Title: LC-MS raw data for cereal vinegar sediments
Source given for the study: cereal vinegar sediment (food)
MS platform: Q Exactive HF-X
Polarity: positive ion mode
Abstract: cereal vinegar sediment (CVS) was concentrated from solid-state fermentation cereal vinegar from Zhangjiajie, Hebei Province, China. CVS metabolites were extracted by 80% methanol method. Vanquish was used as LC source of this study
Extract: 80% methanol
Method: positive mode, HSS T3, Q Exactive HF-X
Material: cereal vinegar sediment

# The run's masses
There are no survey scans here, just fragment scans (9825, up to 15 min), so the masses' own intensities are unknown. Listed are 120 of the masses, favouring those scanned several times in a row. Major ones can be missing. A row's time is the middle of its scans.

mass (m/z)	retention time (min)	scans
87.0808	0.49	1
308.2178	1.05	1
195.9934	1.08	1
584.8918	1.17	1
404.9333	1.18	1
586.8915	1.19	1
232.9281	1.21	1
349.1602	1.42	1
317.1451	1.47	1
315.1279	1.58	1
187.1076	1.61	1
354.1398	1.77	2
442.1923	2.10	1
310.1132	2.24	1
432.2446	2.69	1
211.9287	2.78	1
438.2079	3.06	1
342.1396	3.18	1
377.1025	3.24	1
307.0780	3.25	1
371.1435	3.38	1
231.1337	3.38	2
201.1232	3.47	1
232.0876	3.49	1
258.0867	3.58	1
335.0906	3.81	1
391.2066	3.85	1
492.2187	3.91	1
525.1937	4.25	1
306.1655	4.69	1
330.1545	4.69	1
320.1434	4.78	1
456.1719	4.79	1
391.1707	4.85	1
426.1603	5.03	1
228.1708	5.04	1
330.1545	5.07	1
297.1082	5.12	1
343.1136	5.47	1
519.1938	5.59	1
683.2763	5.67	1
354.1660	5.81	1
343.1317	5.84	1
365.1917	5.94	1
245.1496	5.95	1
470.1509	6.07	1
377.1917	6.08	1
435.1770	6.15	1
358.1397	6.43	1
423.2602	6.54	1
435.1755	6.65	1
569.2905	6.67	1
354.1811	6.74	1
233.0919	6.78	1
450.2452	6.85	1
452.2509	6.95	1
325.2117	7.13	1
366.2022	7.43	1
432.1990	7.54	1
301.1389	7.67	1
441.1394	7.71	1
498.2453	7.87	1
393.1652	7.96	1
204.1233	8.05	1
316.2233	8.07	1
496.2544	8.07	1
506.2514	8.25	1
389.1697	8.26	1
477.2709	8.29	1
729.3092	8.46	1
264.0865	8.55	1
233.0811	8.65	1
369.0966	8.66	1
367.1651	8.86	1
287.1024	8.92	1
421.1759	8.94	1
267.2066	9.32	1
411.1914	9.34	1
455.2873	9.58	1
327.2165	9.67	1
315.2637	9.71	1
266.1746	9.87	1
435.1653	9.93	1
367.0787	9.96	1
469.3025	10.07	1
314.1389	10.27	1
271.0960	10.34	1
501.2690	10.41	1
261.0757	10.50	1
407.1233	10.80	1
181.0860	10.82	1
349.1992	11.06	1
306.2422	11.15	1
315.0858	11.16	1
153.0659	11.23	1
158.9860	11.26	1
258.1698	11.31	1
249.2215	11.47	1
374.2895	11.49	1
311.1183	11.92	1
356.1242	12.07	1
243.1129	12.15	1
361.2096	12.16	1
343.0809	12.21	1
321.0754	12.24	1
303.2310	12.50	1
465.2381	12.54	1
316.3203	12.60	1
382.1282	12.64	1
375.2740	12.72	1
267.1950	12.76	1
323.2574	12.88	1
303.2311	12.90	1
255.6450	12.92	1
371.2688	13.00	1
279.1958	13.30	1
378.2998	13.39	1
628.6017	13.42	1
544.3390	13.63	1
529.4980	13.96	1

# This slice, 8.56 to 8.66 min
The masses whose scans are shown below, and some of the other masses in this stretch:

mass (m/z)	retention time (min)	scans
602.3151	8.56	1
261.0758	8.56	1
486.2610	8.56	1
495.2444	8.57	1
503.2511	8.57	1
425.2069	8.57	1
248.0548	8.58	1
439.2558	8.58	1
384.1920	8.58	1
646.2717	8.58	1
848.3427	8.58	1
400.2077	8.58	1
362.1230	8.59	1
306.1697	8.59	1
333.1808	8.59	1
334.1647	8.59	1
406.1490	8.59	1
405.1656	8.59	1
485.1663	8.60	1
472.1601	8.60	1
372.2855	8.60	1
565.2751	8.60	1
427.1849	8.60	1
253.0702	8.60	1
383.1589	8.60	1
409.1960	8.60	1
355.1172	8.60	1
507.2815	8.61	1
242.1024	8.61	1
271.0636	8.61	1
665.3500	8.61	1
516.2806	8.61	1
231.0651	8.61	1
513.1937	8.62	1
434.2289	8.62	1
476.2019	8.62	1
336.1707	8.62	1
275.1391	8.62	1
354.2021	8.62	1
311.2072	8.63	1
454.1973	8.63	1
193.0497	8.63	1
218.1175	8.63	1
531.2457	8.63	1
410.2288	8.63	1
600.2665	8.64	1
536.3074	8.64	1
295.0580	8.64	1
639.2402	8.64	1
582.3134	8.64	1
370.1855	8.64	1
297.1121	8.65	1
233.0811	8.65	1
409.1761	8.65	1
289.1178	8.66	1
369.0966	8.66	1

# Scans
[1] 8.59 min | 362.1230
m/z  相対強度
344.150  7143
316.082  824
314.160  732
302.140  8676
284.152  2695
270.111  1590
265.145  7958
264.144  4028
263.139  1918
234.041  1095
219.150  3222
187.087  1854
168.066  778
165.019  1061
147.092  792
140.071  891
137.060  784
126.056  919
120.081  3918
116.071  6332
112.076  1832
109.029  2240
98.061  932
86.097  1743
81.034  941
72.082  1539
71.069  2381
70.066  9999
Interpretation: Likely formula C18H19NO7 ([M+H]+, ion C18H20NO7+).
Fragment ions: m/z 70.066 C4H8N+ | m/z 72.082 C4H10N+ | m/z 81.034 C5H5O+ | m/z 86.097 C5H12N+ | m/z 98.061 C5H8NO+ | m/z 109.029 C6H5O2+ | m/z 112.076 C6H10NO+ | m/z 116.071 C5H10NO2+ | m/z 120.081 C8H10N+ | m/z 126.056 C6H8NO2+ | m/z 137.060 C8H9O2+ | m/z 140.071 C7H10NO2+ | m/z 165.019 C8H5O4+ | m/z 168.066 C8H10NO3+ | m/z 234.041 C11H8NO5+ | m/z 316.082 C16H14NO6+

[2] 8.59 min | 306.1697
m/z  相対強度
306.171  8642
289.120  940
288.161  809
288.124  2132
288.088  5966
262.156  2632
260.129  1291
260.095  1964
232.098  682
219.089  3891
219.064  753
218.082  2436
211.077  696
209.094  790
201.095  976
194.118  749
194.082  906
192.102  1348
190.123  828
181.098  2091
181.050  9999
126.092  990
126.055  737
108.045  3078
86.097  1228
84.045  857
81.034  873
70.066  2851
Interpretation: Ion formula probably C17H24NO4+.
Fragment ions: m/z 70.066 C4H8N+ | m/z 81.034 C5H5O+ | m/z 84.045 C4H6NO+ | m/z 86.097 C5H12N+ | m/z 108.045 C6H6NO+ | m/z 126.055 C6H8NO2+ | m/z 126.092 C7H12NO+ | m/z 181.050 C9H9O4+ | m/z 190.123 C12H16NO+ | m/z 192.102 C11H14NO2+ | m/z 194.082 C10H12NO3+ | m/z 194.118 C11H16NO2+ | m/z 211.077 C14H11O2+ | m/z 218.082 C12H12NO3+ | m/z 232.098 C13H14NO3+ | m/z 260.129 C15H18NO3+ | m/z 288.161 C17H22NO3+ | m/z 306.171 C17H24NO4+ precursor
Chance of each structure for C17H23NO4 [M+H]+: 38% Lunacridine, COc1c(CC(O)C(C)C)c(=O)n(C)c2c(OC)cccc12 | 62% something else

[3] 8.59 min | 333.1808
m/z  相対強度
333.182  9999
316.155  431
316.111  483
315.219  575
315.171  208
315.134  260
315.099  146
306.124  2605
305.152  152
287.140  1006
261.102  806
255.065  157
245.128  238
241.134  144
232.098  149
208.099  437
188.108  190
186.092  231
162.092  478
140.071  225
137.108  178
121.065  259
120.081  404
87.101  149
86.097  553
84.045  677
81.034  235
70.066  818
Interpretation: Ion formula probably C18H25N2O4+.
Fragment ions: m/z 70.066 C4H8N+ | m/z 81.034 C5H5O+ | m/z 84.045 C4H6NO+ | m/z 86.097 C5H12N+ | m/z 120.081 C8H10N+ | m/z 121.065 C8H9O+ | m/z 137.108 C8H13N2+ | m/z 140.071 C7H10NO2+ | m/z 162.092 C10H12NO+ | m/z 186.092 C12H12NO+ | m/z 188.108 C12H14NO+ | m/z 208.099 C11H14NO3+ | m/z 232.098 C13H14NO3+ | m/z 241.134 C15H17N2O+ | m/z 287.140 C16H19N2O3+ | m/z 305.152 C16H21N2O4+ | m/z 315.171 C18H23N2O3+ | m/z 316.155 C18H22NO4+ | m/z 333.182 C18H25N2O4+ precursor

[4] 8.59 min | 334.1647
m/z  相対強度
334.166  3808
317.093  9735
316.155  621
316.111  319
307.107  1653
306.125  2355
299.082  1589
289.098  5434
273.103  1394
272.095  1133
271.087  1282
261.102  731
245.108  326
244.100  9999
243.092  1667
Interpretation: Reads as metal adduct ion.

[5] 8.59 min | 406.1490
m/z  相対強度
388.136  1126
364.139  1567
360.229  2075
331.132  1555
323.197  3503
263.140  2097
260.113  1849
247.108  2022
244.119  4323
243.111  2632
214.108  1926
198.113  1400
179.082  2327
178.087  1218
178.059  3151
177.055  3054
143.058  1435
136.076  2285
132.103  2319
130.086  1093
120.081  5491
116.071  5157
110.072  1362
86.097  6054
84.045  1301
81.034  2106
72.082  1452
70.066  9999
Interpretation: Low-mass fragments fit 132.103 C6H14NO2+, 120.081 C8H10N+, 116.071 C5H10NO2+, 110.072 C5H8N3+, 86.097 C5H12N+, 84.045 C4H6NO+, 81.034 C5H5O+, 72.082 C4H10N+, 70.066 C4H8N+. No confident formula. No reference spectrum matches.

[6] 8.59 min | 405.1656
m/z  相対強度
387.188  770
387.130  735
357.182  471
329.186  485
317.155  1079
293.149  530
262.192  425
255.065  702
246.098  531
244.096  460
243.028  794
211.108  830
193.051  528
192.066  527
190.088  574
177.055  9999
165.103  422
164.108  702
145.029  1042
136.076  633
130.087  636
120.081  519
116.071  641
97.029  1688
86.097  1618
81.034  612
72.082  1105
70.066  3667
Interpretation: Likely formula C20H24N2O7 ([M+H]+, ion C20H25N2O7+).
Fragment ions: m/z 70.066 C4H8N+ | m/z 72.082 C4H10N+ | m/z 81.034 C5H5O+ | m/z 86.097 C5H12N+ | m/z 97.029 C5H5O2+ | m/z 116.071 C5H10NO2+ | m/z 120.081 C8H10N+ | m/z 130.087 C6H12NO2+ | m/z 136.076 C8H10NO+ | m/z 145.029 C9H5O2+ | m/z 164.108 C10H14NO+ | m/z 165.103 C9H13N2O+ | m/z 177.055 C10H9O3+ | m/z 190.088 C11H12NO2+ | m/z 192.066 C10H10NO3+ | m/z 193.051 C10H9O4+ | m/z 211.108 C10H15N2O3+ | m/z 246.098 C10H16NO6+

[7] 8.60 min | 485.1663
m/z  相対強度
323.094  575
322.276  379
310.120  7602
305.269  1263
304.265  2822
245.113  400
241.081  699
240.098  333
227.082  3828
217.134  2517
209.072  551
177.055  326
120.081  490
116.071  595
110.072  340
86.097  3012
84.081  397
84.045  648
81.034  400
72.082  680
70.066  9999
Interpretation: Low-mass fragments fit 116.071 C5H10NO2+, 86.097 C5H12N+, 84.045 C4H6NO+, 72.082 C4H10N+, 70.066 C4H8N+. Candidate ion formulas, none certain: C23H25N4O8+, score 0.15. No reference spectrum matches.

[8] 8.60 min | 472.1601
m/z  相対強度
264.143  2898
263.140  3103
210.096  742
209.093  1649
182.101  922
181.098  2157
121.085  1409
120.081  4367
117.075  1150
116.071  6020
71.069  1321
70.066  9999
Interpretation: Low-mass fragments fit 120.081 C8H10N+, 116.071 C5H10NO2+, 70.066 C4H8N+. No confident formula. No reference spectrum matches.

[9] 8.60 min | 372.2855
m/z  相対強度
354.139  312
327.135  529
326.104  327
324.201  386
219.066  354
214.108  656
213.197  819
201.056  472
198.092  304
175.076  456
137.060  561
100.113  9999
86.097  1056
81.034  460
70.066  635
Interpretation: Likely formula C19H37N3O4 ([M+H]+, ion C19H38N3O4+).
Fragment ions: m/z 70.066 C4H8N+ | m/z 81.034 C5H5O+ | m/z 86.097 C5H12N+ | m/z 100.113 C6H14N+ | m/z 137.060 C8H9O2+ | m/z 175.076 C11H11O2+ | m/z 213.197 C12H25N2O+ | m/z 214.108 C10H16NO4+

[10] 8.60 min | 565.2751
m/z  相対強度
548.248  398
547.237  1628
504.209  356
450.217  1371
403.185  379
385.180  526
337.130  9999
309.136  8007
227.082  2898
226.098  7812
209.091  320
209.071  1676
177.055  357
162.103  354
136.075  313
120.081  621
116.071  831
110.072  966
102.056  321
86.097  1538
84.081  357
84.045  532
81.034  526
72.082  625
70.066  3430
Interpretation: Low-mass fragments fit 120.081 C8H10N+, 116.071 C5H10NO2+, 110.072 C5H8N3+, 86.097 C5H12N+, 84.045 C4H6NO+, 81.034 C5H5O+, 72.082 C4H10N+, 70.066 C4H8N+. No confident formula. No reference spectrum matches.

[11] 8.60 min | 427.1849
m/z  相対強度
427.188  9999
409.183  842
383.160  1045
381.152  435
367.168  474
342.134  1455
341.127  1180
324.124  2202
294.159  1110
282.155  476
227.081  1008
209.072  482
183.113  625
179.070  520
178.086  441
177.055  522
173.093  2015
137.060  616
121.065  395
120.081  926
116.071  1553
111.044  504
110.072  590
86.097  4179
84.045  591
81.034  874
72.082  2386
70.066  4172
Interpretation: Likely formula C21H28N2O6 ([M+Na]+, ion C21H28N2NaO6+). Another ion of the same compound would help confirm this.
Fragment ions: m/z 70.066 C4H8N+ | m/z 72.082 C4H10N+ | m/z 81.034 C5H5O+ | m/z 84.045 C4H6NO+ | m/z 86.097 C5H12N+ | m/z 111.044 C6H7O2+ | m/z 116.071 C5H10NO2+ | m/z 120.081 C8H10N+ | m/z 121.065 C8H9O+ | m/z 137.060 C8H9O2+ | m/z 173.093 C7H13N2O3+ | m/z 177.055 C10H9O3+ | m/z 178.086 C10H12NO2+ | m/z 183.113 C9H15N2O2+ | m/z 209.072 C13H9N2O+ | m/z 227.081 C11H12N2NaO2+ | m/z 294.159 C15H22N2O4+• | m/z 324.124 C19H18NO4+ | m/z 342.134 C19H20NO5+ | m/z 367.168 C21H23N2O4+ | m/z 383.160 C19H24N2NaO5+ | m/z 427.188 C21H28N2NaO6+ precursor

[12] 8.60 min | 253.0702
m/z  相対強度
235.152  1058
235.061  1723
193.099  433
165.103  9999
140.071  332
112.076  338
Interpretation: Ion formula probably C12H13O6+. Another ion of the same compound would help confirm this. Much of the strong signal is not assigned to this ion.

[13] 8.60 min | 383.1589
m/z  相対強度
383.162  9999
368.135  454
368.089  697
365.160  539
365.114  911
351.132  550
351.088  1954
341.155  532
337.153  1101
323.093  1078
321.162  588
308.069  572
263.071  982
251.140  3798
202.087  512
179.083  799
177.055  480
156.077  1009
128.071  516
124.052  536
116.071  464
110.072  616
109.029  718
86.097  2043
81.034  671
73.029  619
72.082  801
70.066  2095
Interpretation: Ion formula probably C21H23N2O5+. A better scan would help confirm this.
Fragment ions: m/z 70.066 C4H8N+ | m/z 72.082 C4H10N+ | m/z 73.029 C3H5O2+ | m/z 81.034 C5H5O+ | m/z 86.097 C5H12N+ | m/z 109.029 C6H5O2+ | m/z 116.071 C5H10NO2+ | m/z 124.052 C7H8O2+• | m/z 128.071 C6H10NO2+ | m/z 177.055 C10H9O3+ | m/z 179.083 C9H11N2O2+ | m/z 202.087 C12H12NO2+ | m/z 251.140 C13H19N2O3+ | m/z 263.071 C17H11O3+ | m/z 308.069 C18H12O5+• | m/z 321.162 C20H21N2O2+ | m/z 323.093 C19H15O5+ | m/z 383.162 C21H23N2O5+ precursor

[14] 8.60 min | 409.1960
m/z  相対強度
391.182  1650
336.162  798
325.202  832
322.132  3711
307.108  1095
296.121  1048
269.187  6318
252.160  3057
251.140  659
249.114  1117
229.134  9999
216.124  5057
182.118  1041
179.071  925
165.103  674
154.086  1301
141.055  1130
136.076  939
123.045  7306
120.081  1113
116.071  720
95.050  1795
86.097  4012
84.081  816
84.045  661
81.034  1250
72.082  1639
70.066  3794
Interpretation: Candidate ion formulas, none certain: C19H26N6NaO3+, score 0.57; C20H29N2O7+, score 0.42. Top candidate: [M+Na]+ of C19H26N6O3. If C19H26N6NaO3+: peaks explained: 325.202 C17H26N4NaO+, 322.132 C17H16N5O2+, 252.160 C14H22NO3+, 251.140 C13H19N2O3+, 249.114 C15H13N4+, 229.134 C14H17N2O+, 182.118 C10H16NO2+, 179.071 C10H11O3+, 165.103 C9H13N2O+, 154.086 C8H12NO2+, 141.055 C7H9O3+, 136.076 C8H10NO+, 123.045 C7H7O2+, 120.081 C8H10N+, 116.071 C5H10NO2+, 95.050 C6H7O+, 86.097 C5H12N+, 84.081 C5H10N+, 84.045 C4H6NO+, 81.034 C5H5O+, 72.082 C4H10N+, 70.066 C4H8N+. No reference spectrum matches.

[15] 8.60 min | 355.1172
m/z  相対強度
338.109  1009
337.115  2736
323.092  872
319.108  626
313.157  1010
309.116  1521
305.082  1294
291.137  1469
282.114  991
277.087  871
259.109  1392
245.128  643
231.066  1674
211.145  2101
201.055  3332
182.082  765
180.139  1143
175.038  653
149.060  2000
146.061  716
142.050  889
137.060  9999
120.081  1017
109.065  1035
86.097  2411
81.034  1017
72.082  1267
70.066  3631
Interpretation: Low-mass fragments fit 142.050 C6H8NO3+, 120.081 C8H10N+, 109.065 C7H9O+, 86.097 C5H12N+, 81.034 C5H5O+, 72.082 C4H10N+, 70.066 C4H8N+. Candidate ion formulas, none certain: C12H23N2O8S+, score 0.09. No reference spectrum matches.

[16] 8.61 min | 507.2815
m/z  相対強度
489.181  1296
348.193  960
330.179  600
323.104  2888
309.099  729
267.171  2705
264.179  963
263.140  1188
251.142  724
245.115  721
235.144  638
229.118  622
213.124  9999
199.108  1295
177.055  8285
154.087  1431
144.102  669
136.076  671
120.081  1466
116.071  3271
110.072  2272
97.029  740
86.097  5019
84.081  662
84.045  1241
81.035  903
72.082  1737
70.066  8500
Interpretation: Low-mass fragments fit 154.087 C8H12NO2+, 120.081 C8H10N+, 116.071 C5H10NO2+, 110.072 C5H8N3+, 97.029 C5H5O2+, 86.097 C5H12N+, 84.081 C5H10N+, 84.045 C4H6NO+, 81.035 C5H5O+, 72.082 C4H10N+, 70.066 C4H8N+. Candidate ion formulas, none certain: C25H39N4O7+, score 0.14. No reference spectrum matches.

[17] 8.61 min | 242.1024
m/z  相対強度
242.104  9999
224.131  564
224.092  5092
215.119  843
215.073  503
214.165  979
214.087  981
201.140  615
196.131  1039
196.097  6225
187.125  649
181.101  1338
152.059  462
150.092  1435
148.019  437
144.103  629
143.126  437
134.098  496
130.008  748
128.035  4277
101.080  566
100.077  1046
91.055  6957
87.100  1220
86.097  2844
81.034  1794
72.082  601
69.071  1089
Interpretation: Likely formula C11H15NO5 ([M+H]+, ion C11H16NO5+).
Fragment ions: m/z 69.071 C5H9+ | m/z 72.082 C4H10N+ | m/z 81.034 C5H5O+ | m/z 86.097 C5H12N+ | m/z 91.055 C7H7+ | m/z 100.077 C5H10NO+ | m/z 128.035 C5H6NO3+ | m/z 134.098 C9H12N+ | m/z 144.103 C7H14NO2+ | m/z 150.092 C9H12NO+ | m/z 196.097 C10H14NO3+ | m/z 224.092 C11H14NO4+ | m/z 242.104 C11H16NO5+ precursor

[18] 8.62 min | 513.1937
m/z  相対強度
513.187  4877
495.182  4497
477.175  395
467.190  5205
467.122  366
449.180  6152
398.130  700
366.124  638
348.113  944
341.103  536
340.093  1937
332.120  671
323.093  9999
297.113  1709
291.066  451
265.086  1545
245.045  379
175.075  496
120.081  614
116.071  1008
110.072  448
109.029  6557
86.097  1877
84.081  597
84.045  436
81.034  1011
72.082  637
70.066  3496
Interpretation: Ion C22H23F2N10O3+; neutral C22H22F2N10O3, RDBE 16; structure open.
Fragment ions: m/z 70.066 C4H8N+ | m/z 72.082 C4H10N+ | m/z 84.045 C4H6NO+ | m/z 84.081 C5H10N+ | m/z 86.097 C5H12N+ | m/z 110.072 C5H8N3+ | m/z 116.071 C5H10NO2+ | m/z 120.081 C8H10N+ | m/z 291.066 C11H8FN6O3+ | m/z 341.103 C13H10FN10O+ | m/z 348.113 C16H11FN9+ | m/z 449.180 C20H21N10O3+ | m/z 467.190 C21H21F2N10O+ | m/z 495.182 C22H21F2N10O2+

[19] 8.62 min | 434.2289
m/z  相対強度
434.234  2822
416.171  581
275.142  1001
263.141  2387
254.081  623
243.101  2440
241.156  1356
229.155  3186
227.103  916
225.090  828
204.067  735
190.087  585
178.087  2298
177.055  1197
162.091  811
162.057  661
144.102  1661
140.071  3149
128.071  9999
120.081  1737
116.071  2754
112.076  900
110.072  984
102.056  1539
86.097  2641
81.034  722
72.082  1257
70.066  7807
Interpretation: Likely formula C22H31N3O6 ([M+H]+, ion C22H32N3O6+).
Fragment ions: m/z 70.066 C4H8N+ | m/z 72.082 C4H10N+ | m/z 81.034 C5H5O+ | m/z 86.097 C5H12N+ | m/z 102.056 C4H8NO2+ | m/z 110.072 C5H8N3+ | m/z 112.076 C6H10NO+ | m/z 116.071 C5H10NO2+ | m/z 120.081 C8H10N+ | m/z 128.071 C6H10NO2+ | m/z 140.071 C7H10NO2+ | m/z 144.102 C7H14NO2+ | m/z 177.055 C10H9O3+ | m/z 178.087 C10H12NO2+ | m/z 190.087 C11H12NO2+ | m/z 204.067 C11H10NO3+ | m/z 227.103 C10H15N2O4+ | m/z 229.155 C11H21N2O3+ | m/z 241.156 C12H21N2O3+ | m/z 243.101 C13H13N3O2+• | m/z 434.234 C22H32N3O6+ precursor

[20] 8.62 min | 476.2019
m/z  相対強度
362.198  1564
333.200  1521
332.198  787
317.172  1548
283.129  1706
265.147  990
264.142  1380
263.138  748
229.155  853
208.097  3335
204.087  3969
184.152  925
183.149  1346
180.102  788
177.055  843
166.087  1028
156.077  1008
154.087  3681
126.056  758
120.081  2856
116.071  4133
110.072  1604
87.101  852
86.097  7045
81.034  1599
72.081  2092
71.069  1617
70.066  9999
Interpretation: Low-mass fragments fit 156.077 C6H10N3O2+, 154.087 C8H12NO2+, 120.081 C8H10N+, 116.071 C5H10NO2+, 110.072 C5H8N3+, 86.097 C5H12N+, 81.034 C5H5O+, 72.081 C4H10N+, 70.066 C4H8N+. Candidate ion formulas, none certain: C23H30N3O8+, score 0.18. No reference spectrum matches.

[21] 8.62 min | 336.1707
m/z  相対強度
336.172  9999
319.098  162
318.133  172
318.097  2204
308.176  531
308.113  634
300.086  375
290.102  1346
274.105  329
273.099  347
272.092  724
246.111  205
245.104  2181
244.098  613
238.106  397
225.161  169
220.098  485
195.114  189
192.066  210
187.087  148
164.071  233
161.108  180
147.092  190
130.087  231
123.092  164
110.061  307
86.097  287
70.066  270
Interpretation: Neutral losses: CO to 308.176. Low-mass fragments fit 161.108 C10H13N2+, 147.092 C9H11N2+, 130.087 C6H12NO2+, 123.092 C7H11N2+, 110.061 C6H8NO+, 86.097 C5H12N+, 70.066 C4H8N+. No confident formula. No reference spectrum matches.

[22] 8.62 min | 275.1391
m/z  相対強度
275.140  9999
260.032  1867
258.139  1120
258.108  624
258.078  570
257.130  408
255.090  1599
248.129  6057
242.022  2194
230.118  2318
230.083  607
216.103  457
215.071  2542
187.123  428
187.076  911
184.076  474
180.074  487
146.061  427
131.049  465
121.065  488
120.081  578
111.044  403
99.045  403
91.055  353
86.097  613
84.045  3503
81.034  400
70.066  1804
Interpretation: Ion formula probably C15H19N2O3+.
Fragment ions: m/z 70.066 C4H8N+ | m/z 81.034 C5H5O+ | m/z 84.045 C4H6NO+ | m/z 86.097 C5H12N+ | m/z 91.055 C7H7+ | m/z 99.045 C5H7O2+ | m/z 111.044 C6H7O2+ | m/z 120.081 C8H10N+ | m/z 121.065 C8H9O+ | m/z 131.049 C9H7O+ | m/z 146.061 C9H8NO+ | m/z 184.076 C12H10NO+ | m/z 187.076 C12H11O2+ | m/z 187.123 C12H15N2+ | m/z 215.071 C13H11O3+ | m/z 216.103 C13H14NO2+ | m/z 230.118 C14H16NO2+ | m/z 248.129 C14H18NO3+ | m/z 257.130 C15H17N2O2+ | m/z 275.140 C15H19N2O3+ precursor

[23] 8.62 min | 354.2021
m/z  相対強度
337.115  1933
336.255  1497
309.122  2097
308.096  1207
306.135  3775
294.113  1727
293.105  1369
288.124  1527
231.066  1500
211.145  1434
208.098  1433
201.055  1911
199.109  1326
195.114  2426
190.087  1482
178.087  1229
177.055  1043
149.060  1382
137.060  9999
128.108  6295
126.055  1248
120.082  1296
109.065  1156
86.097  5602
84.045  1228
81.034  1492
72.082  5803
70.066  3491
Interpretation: Ion formula probably C17H28N3O5+. This spectrum alone may not be enough to confirm it.
Fragment ions: m/z 70.066 C4H8N+ | m/z 72.082 C4H10N+ | m/z 81.034 C5H5O+ | m/z 84.045 C4H6NO+ | m/z 86.097 C5H12N+ | m/z 109.065 C7H9O+ | m/z 120.082 C8H10N+ | m/z 126.055 C6H8NO2+ | m/z 128.108 C7H14NO+ | m/z 137.060 C8H9O2+ | m/z 149.060 C9H9O2+ | m/z 177.055 C10H9O3+ | m/z 178.087 C10H12NO2+ | m/z 190.087 C11H12NO2+ | m/z 195.114 C10H15N2O2+ | m/z 199.109 C9H15N2O3+ | m/z 208.098 C11H14NO3+ | m/z 211.145 C11H19N2O2+

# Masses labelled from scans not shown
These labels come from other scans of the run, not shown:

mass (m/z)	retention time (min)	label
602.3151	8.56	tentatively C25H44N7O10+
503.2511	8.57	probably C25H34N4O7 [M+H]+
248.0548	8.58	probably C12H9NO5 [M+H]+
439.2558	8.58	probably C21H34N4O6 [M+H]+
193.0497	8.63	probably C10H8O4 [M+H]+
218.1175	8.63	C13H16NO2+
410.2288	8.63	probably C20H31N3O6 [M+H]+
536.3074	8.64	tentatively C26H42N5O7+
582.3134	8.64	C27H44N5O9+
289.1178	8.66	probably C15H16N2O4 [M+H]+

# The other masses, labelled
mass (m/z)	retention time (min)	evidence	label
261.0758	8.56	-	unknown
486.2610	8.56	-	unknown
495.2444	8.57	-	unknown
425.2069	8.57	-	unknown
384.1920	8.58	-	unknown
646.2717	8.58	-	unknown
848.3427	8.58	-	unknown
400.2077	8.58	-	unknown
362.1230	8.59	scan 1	probably C18H19NO7 [M+H]+
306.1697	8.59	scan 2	tentatively C17H24NO4+
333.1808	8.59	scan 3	tentatively C18H25N2O4+
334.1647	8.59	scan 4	probably a metal adduct ion
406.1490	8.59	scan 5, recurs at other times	unknown (perhaps background, or a peak's tail)
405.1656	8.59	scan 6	probably C20H24N2O7 [M+H]+
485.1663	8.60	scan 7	unknown
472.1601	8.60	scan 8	unknown
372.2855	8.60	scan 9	probably C19H37N3O4 [M+H]+
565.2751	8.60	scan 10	unknown
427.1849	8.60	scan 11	probably C21H28N2O6 [M+Na]+
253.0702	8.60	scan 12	tentatively C12H13O6+ (the spectrum may be mixed)
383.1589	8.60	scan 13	tentatively C21H23N2O5+
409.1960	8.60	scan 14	unknown
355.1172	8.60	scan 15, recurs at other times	unknown (perhaps background, or a peak's tail)
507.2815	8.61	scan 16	unknown
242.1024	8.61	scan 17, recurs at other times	probably C11H15NO5 [M+H]+ (perhaps background, or a peak's tail)
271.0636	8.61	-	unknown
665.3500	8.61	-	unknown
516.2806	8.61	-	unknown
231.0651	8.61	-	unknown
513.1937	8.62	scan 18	C22H23F2N10O3+
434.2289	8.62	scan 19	probably C22H31N3O6 [M+H]+
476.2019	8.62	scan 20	unknown
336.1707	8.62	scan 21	unknown
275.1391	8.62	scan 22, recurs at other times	tentatively C15H19N2O3+ (perhaps background, or a peak's tail)
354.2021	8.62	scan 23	tentatively C17H28N3O5+
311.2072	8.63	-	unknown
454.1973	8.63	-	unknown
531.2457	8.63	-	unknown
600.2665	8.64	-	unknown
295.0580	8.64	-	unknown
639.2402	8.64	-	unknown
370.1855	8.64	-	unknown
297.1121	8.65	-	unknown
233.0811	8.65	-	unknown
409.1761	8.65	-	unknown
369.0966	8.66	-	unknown